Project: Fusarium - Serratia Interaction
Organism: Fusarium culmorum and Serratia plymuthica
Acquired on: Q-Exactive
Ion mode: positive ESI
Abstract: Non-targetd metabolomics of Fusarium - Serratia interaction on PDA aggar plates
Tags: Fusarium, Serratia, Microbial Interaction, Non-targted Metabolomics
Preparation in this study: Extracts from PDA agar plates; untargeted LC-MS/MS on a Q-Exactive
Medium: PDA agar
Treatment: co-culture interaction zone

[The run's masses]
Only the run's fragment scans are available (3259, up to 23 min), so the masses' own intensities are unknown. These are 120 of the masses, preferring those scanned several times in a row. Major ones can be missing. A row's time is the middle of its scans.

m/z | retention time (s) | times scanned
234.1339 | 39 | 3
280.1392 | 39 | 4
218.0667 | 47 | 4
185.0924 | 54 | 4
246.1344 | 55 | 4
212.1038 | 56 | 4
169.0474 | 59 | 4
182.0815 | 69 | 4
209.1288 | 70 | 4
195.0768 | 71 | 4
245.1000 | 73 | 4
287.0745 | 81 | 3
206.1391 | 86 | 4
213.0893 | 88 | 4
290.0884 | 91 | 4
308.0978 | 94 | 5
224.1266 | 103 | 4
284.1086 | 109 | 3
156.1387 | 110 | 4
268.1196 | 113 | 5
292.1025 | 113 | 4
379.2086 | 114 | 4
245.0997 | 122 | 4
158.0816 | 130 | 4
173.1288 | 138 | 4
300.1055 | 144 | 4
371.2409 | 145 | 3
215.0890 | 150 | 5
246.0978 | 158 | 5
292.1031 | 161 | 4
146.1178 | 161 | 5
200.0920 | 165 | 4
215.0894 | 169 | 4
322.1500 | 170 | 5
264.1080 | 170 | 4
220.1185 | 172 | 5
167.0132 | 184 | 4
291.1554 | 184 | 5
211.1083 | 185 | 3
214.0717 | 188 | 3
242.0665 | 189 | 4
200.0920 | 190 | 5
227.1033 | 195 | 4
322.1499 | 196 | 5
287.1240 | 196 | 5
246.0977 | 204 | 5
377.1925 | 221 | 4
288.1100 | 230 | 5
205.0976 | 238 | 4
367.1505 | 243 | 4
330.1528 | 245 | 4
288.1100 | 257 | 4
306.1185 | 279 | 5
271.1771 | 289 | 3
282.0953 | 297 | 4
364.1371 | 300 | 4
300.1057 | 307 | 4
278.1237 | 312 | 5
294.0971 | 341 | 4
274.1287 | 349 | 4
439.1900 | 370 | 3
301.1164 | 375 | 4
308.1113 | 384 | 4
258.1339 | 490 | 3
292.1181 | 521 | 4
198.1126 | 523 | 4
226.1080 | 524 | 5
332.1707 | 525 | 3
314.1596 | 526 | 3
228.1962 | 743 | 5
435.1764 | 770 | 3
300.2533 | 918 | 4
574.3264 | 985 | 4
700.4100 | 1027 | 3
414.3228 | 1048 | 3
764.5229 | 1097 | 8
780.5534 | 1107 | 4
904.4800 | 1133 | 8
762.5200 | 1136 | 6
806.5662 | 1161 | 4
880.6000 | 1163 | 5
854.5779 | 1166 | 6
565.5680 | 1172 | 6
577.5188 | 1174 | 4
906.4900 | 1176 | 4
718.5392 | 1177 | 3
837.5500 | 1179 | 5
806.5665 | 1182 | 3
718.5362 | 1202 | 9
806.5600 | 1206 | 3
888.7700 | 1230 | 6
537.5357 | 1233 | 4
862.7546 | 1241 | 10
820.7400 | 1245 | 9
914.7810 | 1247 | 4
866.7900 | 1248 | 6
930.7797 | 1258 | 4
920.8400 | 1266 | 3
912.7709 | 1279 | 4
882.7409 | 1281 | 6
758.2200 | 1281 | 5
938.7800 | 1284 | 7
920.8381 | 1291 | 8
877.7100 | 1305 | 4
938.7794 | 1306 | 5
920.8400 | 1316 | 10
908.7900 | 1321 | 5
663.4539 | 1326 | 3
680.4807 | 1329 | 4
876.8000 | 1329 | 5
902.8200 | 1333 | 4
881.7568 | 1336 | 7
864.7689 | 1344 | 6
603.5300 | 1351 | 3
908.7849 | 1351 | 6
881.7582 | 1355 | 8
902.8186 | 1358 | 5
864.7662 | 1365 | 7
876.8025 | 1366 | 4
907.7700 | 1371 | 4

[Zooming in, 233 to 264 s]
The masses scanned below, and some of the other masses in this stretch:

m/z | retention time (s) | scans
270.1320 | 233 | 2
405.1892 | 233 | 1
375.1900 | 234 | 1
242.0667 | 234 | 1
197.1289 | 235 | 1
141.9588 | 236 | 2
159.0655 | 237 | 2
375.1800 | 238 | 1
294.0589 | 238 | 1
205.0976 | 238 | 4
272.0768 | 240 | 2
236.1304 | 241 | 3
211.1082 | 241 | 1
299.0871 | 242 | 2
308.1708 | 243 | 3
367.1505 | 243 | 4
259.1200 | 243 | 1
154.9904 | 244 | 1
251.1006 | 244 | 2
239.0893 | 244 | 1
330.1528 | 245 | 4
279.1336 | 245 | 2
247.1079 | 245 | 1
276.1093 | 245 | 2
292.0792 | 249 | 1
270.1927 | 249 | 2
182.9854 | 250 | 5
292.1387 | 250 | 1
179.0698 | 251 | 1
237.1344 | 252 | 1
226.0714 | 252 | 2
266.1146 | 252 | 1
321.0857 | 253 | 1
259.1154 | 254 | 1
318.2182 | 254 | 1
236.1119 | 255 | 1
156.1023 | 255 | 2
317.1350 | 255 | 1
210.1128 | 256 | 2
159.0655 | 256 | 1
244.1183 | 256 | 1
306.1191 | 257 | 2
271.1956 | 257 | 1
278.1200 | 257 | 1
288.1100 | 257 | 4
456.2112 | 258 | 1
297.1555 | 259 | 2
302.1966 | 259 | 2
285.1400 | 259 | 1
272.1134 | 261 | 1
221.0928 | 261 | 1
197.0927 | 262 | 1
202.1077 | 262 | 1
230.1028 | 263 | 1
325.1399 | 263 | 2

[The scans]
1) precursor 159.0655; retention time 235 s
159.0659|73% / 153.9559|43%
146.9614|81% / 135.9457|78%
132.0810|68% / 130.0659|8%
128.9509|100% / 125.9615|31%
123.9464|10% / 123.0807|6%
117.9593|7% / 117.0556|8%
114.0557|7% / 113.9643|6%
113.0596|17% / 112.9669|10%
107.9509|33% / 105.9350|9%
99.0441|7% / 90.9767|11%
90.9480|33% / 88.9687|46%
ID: Likely inorganic or metal-containing ion.

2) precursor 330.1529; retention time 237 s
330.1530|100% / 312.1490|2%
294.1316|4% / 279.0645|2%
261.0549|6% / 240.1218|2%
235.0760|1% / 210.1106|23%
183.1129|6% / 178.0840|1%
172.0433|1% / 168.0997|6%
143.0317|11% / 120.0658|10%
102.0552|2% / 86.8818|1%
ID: Likely formula C13H25NO7 ([M+Na]+, ion C13H25NNaO7+). This scan alone may not settle the call.
Fragment ions:
330.1530: precursor
210.1106: C9H17NNaO3+ loss of C4H8O4
178.0840: C8H13NNaO2+ loss of C5H12O5
168.0997: C7H15NNaO2+ loss of C6H10O5
143.0317: C4H8NaO4+ loss of C9H17NO3
120.0658: C4H10NO3+
102.0552: C4H8NO2+

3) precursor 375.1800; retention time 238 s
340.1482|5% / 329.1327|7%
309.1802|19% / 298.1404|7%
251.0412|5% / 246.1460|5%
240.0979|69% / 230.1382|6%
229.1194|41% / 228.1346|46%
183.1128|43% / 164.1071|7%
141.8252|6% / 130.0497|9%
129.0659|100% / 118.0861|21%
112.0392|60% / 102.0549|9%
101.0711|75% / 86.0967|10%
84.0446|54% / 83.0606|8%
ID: Fragments with one fitting formula: 130.0497 C5H8NO3+, 129.0659 C5H9N2O2+, 118.0861 C5H12NO2+, 112.0392 C5H6NO2+, 102.0549 C4H8NO2+, 101.0711 C4H9N2O+, 86.0967 C5H12N+, 84.0446 C4H6NO+, 83.0606 C4H7N2+. Often a marker: 84.0446 (glutamate or glutamine fragment); isomers are possible.

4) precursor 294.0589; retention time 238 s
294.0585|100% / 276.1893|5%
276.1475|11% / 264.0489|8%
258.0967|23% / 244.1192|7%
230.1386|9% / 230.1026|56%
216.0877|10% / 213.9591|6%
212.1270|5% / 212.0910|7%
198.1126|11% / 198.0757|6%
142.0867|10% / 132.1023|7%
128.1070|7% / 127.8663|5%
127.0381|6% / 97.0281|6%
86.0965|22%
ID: The ion is C11H13NNaO7+. Another ion of the same compound would help confirm this.

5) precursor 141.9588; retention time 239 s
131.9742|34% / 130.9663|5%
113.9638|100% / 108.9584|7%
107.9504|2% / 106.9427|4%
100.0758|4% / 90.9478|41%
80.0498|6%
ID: Likely inorganic or metal-containing ion.

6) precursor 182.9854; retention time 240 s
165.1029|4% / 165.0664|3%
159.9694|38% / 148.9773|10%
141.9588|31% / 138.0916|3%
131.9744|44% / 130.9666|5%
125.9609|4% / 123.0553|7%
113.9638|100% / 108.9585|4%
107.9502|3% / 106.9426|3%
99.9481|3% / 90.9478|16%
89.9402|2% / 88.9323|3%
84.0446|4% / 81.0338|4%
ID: Reads as iron adduct ion (FeC5H7N2O2+).

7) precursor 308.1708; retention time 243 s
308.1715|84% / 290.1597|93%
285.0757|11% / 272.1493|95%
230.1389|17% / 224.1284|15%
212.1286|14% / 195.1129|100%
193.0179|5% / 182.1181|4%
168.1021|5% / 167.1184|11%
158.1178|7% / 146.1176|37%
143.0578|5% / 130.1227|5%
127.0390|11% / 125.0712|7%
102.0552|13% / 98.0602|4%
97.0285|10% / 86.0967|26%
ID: Appears at about the same time as scan 2, and together they fit one molecule, C13H25NO7, as [M+Na]+ there and [M+H]+ here. That would make the ion C13H26NO7+.
Fragment ions:
308.1715: precursor
290.1597: C13H24NO6+ loss of H2O
272.1493: C13H22NO5+ loss of 2 H2O
230.1389: C11H20NO4+ loss of C2H6O3
224.1284: C12H18NO3+
212.1286: C11H18NO3+
168.1021: C9H14NO2+
158.1178: C8H16NO2+ loss of C5H10O5
146.1176: C7H16NO2+ loss of C6H10O5
130.1227: C7H16NO+ loss of C6H10O6
127.0390: C6H7O3+
102.0552: C4H8NO2+
98.0602: C5H8NO+
97.0285: C5H5O2+
86.0967: C5H12N+

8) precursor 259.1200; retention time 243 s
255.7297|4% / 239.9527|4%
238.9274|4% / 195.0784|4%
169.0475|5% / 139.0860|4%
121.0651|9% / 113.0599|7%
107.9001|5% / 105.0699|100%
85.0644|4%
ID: Fragments with one fitting formula: 105.0699 C8H9+. Ranked ion formulas (unconfirmed): C13H15N4O2+ 0.43.

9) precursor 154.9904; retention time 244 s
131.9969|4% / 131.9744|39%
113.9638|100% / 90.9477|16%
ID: Likely inorganic or metal-containing ion.

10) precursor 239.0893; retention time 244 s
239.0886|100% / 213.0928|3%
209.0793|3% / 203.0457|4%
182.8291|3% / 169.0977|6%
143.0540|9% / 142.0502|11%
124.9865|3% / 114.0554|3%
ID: Tentative composition C10H16NaO5+. This scan alone may not settle the call.

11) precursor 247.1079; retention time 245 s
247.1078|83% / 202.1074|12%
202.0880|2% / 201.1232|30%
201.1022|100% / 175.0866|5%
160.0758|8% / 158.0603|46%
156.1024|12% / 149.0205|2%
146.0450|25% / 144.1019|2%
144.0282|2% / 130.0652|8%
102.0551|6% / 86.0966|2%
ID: Likely formula C13H14N2O3 ([M+H]+, ion C13H15N2O3+).
Fragment ions:
247.1078: precursor
201.1022: C12H13N2O+ loss of CH2O2
175.0866: C10H11N2O+ loss of C3H4O2
160.0758: C10H10NO+ loss of C3H5NO2
158.0603: C10H8NO+ loss of C3H7NO2
130.0652: C9H8N+ loss of C4H7NO3
102.0551: C4H8NO2+ loss of C9H7NO

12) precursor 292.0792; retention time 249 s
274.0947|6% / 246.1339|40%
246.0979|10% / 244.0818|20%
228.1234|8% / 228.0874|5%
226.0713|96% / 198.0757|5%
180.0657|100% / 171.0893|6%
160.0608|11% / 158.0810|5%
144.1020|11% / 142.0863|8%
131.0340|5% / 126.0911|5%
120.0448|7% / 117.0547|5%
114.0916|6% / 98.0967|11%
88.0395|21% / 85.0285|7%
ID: Fragments with one fitting formula: 117.0547 C5H9O3+, 98.0967 C6H12N+, 88.0395 C3H6NO2+, 85.0285 C4H5O2+.

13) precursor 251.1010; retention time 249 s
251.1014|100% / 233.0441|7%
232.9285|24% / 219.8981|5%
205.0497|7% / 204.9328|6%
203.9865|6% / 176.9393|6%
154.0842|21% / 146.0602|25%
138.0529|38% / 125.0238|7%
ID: Tentative composition C10H16N2NaO4+. Another ion of the same compound would help confirm this.
Fragment ions:
251.1014: precursor
154.0842: C6H13NNaO2+ loss of C4H3NO2
146.0602: C9H8NO+
138.0529: C5H9NNaO2+ loss of C5H7NO2
125.0238: C6H5O3+ loss of C4H11N2NaO

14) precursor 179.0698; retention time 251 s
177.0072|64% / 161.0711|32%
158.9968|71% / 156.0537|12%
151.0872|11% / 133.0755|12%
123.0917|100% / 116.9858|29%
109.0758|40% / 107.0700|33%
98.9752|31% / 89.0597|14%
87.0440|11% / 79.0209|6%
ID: Fragments with one fitting formula: 133.0755 C8H9N2+, 109.0758 C6H9N2+, 89.0597 C4H9O2+, 87.0440 C4H7O2+.

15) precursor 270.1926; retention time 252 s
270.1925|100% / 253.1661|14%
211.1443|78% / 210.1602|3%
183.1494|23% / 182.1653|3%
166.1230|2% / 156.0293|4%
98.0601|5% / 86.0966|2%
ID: [M+H]+ of C12H23N5O2; a weak lead is cyclo(L-Leu-Arg), CC(C)CC1NC(=O)C(CCCNC(=N)N)NC1=O or something close to it.
Structure candidates for C12H23N5O2 [M+H]+, most likely first:
36% cyclo(L-Leu-Arg), CC(C)CC1NC(=O)C(CCCNC(=N)N)NC1=O
8% CCC(C)C1NC(=O)C(CCCNC(=N)N)NC1=O (in silico)
56% none of these
Fragment ions:
270.1925: precursor
253.1661: C12H21N4O2+ loss of NH3
211.1443: C11H19N2O2+ loss of CH5N3
183.1494: C10H19N2O+ loss of C2H5N3O
98.0601: C5H8NO+ loss of C7H16N4O

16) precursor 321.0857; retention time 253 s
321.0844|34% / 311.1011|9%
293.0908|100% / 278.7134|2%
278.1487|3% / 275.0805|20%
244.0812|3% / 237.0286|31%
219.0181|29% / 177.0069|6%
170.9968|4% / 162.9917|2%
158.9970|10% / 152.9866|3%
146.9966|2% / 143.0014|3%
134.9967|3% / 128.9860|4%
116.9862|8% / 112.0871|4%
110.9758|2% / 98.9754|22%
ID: Likely metal adduct ion.

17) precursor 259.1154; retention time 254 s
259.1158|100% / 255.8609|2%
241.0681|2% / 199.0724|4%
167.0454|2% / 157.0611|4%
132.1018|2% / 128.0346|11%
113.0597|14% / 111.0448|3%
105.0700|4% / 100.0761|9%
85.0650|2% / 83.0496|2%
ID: Tentative composition C16H19OS+. This scan alone may not settle the call.

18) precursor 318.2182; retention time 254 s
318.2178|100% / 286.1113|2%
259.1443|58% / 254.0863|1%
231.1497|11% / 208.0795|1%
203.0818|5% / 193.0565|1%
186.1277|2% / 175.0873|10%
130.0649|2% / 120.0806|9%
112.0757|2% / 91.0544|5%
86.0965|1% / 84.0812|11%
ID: Neutral losses: C3H9N to 259.1443. Ranked ion formulas (unconfirmed): C18H28N3O2+ 0.74. The first would be C18H27N3O2 as [M+H]+. Under C18H28N3O2+: peaks explained: 259.1443 C15H19N2O2+, 231.1497 C14H19N2O+, 203.0818 C11H11N2O2+, 175.0873 C10H11N2O+, 130.0649 C9H8N+, 120.0806 C8H10N+, 91.0544 C7H7+, 84.0812 C5H10N+.

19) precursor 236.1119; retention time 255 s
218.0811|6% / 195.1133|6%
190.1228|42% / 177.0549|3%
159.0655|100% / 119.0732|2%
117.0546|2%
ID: Likely triacetin, CC(=O)OCC(COC(C)=O)OC(C)=O (C9H14O6, [M+NH4]+). This scan alone may not settle the call.
Structure candidates for C9H14O6 [M+NH4]+, most likely first:
84% triacetin, CC(=O)OCC(COC(C)=O)OC(C)=O
16% none of these
Fragment ions:
159.0655: C7H11O4+ loss of C2H7NO2

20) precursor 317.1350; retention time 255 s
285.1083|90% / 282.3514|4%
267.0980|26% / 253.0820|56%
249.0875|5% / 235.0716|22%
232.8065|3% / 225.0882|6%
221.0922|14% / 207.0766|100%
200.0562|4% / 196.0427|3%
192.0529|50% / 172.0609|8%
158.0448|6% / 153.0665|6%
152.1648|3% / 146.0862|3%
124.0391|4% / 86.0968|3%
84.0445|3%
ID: Likely formula C13H20N2O7 ([M+H]+, ion C13H21N2O7+).
Structure candidates for C13H20N2O7 [M+H]+, most likely first:
6% COC1OC(CO)C(O)C(OC)C1n1cc(C)c(=O)[nH]c1=O
4% COC(OC)C1OC(CO)C(n2cc(C)c(=O)[nH]c2=O)C1O
90% none of these
Fragment ions:
285.1083: C12H17N2O6+ loss of CH4O
267.0980: C12H15N2O5+
253.0820: C11H13N2O5+
249.0875: C12H13N2O4+
235.0716: C11H11N2O4+
225.0882: C10H13N2O4+ loss of C3H8O3
221.0922: C11H13N2O3+
207.0766: C10H11N2O3+
172.0609: C7H10NO4+ loss of C6H11NO3
158.0448: C6H8NO4+ loss of C7H13NO3
153.0665: C7H9N2O2+ loss of C6H12O5

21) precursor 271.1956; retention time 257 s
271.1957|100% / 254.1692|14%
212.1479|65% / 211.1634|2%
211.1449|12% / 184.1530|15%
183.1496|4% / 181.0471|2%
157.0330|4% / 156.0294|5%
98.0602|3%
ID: Tentative composition C12H24N5O2+. What was isolated is the M+1 isotope of that ion.

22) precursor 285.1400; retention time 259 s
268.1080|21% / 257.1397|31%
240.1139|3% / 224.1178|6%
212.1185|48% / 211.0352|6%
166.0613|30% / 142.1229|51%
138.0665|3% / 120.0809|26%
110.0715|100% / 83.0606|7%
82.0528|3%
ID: Fragments with one fitting formula: 120.0809 C8H10N+, 83.0606 C4H7N2+. Often a marker: 120.0809 (phenylalanine immonium); isomers are possible.

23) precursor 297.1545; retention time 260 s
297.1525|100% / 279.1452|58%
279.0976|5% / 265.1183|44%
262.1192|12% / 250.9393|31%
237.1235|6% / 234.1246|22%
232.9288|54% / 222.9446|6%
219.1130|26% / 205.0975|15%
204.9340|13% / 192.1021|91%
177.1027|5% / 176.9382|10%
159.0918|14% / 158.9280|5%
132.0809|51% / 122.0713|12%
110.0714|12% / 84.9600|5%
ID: Neutral losses: H2O to 279.1452. Fragments with one fitting formula: 159.0918 C10H11N2+, 132.0809 C9H10N+. Often a marker: 159.0918 (tryptophan immonium); isomers are possible.

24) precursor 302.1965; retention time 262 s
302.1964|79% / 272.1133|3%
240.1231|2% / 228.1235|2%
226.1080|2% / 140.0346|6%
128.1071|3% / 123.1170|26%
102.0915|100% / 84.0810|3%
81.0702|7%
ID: Tentatively CC1(C)CC(OC(=O)CCC(=O)O)CC(C)(C)N1CCO (C15H27NO5, [M+H]+).
Structure candidates for C15H27NO5 [M+H]+, most likely first:
65% CC1(C)CC(OC(=O)CCC(=O)O)CC(C)(C)N1CCO
5% CC1(C)CC(O)CC(C)(C)N1CCOC(=O)CCC(=O)O
4% CCON1C(C)(C)CC(OC(=O)CCC(=O)O)CC1(C)C
3% CC(O)N1C(C)(C)CC(OC(=O)CCC(=O)O)CC1(C)C
23% none of these
Fragment ions:
302.1964: precursor
140.0346: C6H6NO3+
123.1170: C9H15+ loss of C6H13NO5
102.0915: C5H12NO+
81.0702: C6H9+

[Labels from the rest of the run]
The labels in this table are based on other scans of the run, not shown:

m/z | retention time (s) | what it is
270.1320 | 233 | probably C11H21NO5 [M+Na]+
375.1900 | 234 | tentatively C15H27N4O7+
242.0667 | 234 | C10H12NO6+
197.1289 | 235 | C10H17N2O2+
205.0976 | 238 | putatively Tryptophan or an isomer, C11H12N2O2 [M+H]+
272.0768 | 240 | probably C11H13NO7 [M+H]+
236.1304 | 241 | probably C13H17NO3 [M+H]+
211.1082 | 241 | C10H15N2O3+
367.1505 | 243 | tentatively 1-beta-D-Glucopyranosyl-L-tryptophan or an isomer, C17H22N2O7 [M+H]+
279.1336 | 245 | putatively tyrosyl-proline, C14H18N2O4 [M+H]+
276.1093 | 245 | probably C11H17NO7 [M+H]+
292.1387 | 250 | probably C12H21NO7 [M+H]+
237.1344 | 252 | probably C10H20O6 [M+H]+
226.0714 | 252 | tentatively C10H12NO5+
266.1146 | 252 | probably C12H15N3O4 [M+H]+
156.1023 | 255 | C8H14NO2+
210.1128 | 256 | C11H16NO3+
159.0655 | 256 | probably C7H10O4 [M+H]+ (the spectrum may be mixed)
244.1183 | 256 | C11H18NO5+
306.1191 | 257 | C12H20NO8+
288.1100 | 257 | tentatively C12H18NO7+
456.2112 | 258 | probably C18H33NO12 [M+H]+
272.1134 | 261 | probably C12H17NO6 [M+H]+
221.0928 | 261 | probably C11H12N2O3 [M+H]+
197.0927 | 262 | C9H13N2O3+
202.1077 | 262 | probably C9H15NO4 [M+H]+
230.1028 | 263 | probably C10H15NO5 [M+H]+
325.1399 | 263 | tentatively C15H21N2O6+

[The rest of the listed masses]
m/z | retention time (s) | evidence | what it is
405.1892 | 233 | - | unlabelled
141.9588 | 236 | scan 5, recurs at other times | probably an inorganic or metal-containing ion (perhaps background, or a peak's tail)
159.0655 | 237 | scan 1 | probably an inorganic or metal-containing ion
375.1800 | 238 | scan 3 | unlabelled
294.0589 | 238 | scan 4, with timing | probably [M+Na]+ of the molecule that gives 272.0768 (C11H13NO7)
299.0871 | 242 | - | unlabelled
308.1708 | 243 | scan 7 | probably C13H25NO7 [M+H]+
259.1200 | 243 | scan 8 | unlabelled
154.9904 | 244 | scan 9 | probably an inorganic or metal-containing ion
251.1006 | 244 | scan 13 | tentatively C10H16N2NaO4+
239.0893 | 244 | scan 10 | tentatively C10H16NaO5+
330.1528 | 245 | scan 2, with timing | probably [M+Na]+ of the molecule that gives 308.1708 (C13H25NO7)
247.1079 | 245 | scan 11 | probably C13H14N2O3 [M+H]+
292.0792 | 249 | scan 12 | unlabelled
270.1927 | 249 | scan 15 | tentatively cyclo(L-Leu-Arg) or an isomer, C12H23N5O2 [M+H]+
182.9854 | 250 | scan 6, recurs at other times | probably an iron adduct ion (perhaps background, or a peak's tail)
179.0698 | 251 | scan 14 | unlabelled
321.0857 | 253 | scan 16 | probably a metal adduct ion
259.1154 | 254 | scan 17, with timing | tentatively C16H19OS+, though it may just be [M+Na]+ of the molecule that gives 237.1344 (C10H20O6)
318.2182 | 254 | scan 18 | unlabelled
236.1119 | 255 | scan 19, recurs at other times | likely triacetin, C9H14O6 [M+NH4]+ (perhaps background, or a peak's tail)
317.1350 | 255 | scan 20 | probably C13H20N2O7 [M+H]+
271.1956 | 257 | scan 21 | perhaps an isotope peak of C12H24N5O2+
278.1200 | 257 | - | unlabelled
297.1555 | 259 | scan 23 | unlabelled
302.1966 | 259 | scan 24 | tentatively CC1(C)CC(OC(=O)CCC(=O)O)CC(C)(C)N1CCO, C15H27NO5 [M+H]+, usually a lab contaminant
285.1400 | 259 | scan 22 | unlabelled

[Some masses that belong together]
- At 240 s, 2 masses probably come from one molecule, C11H13NO7: 272.0768 [M+H]+ and 294.0589 [M+Na]+.
- At 243 s, 2 masses probably come from one molecule, C13H25NO7: 308.1708 [M+H]+ and 330.1528 [M+Na]+.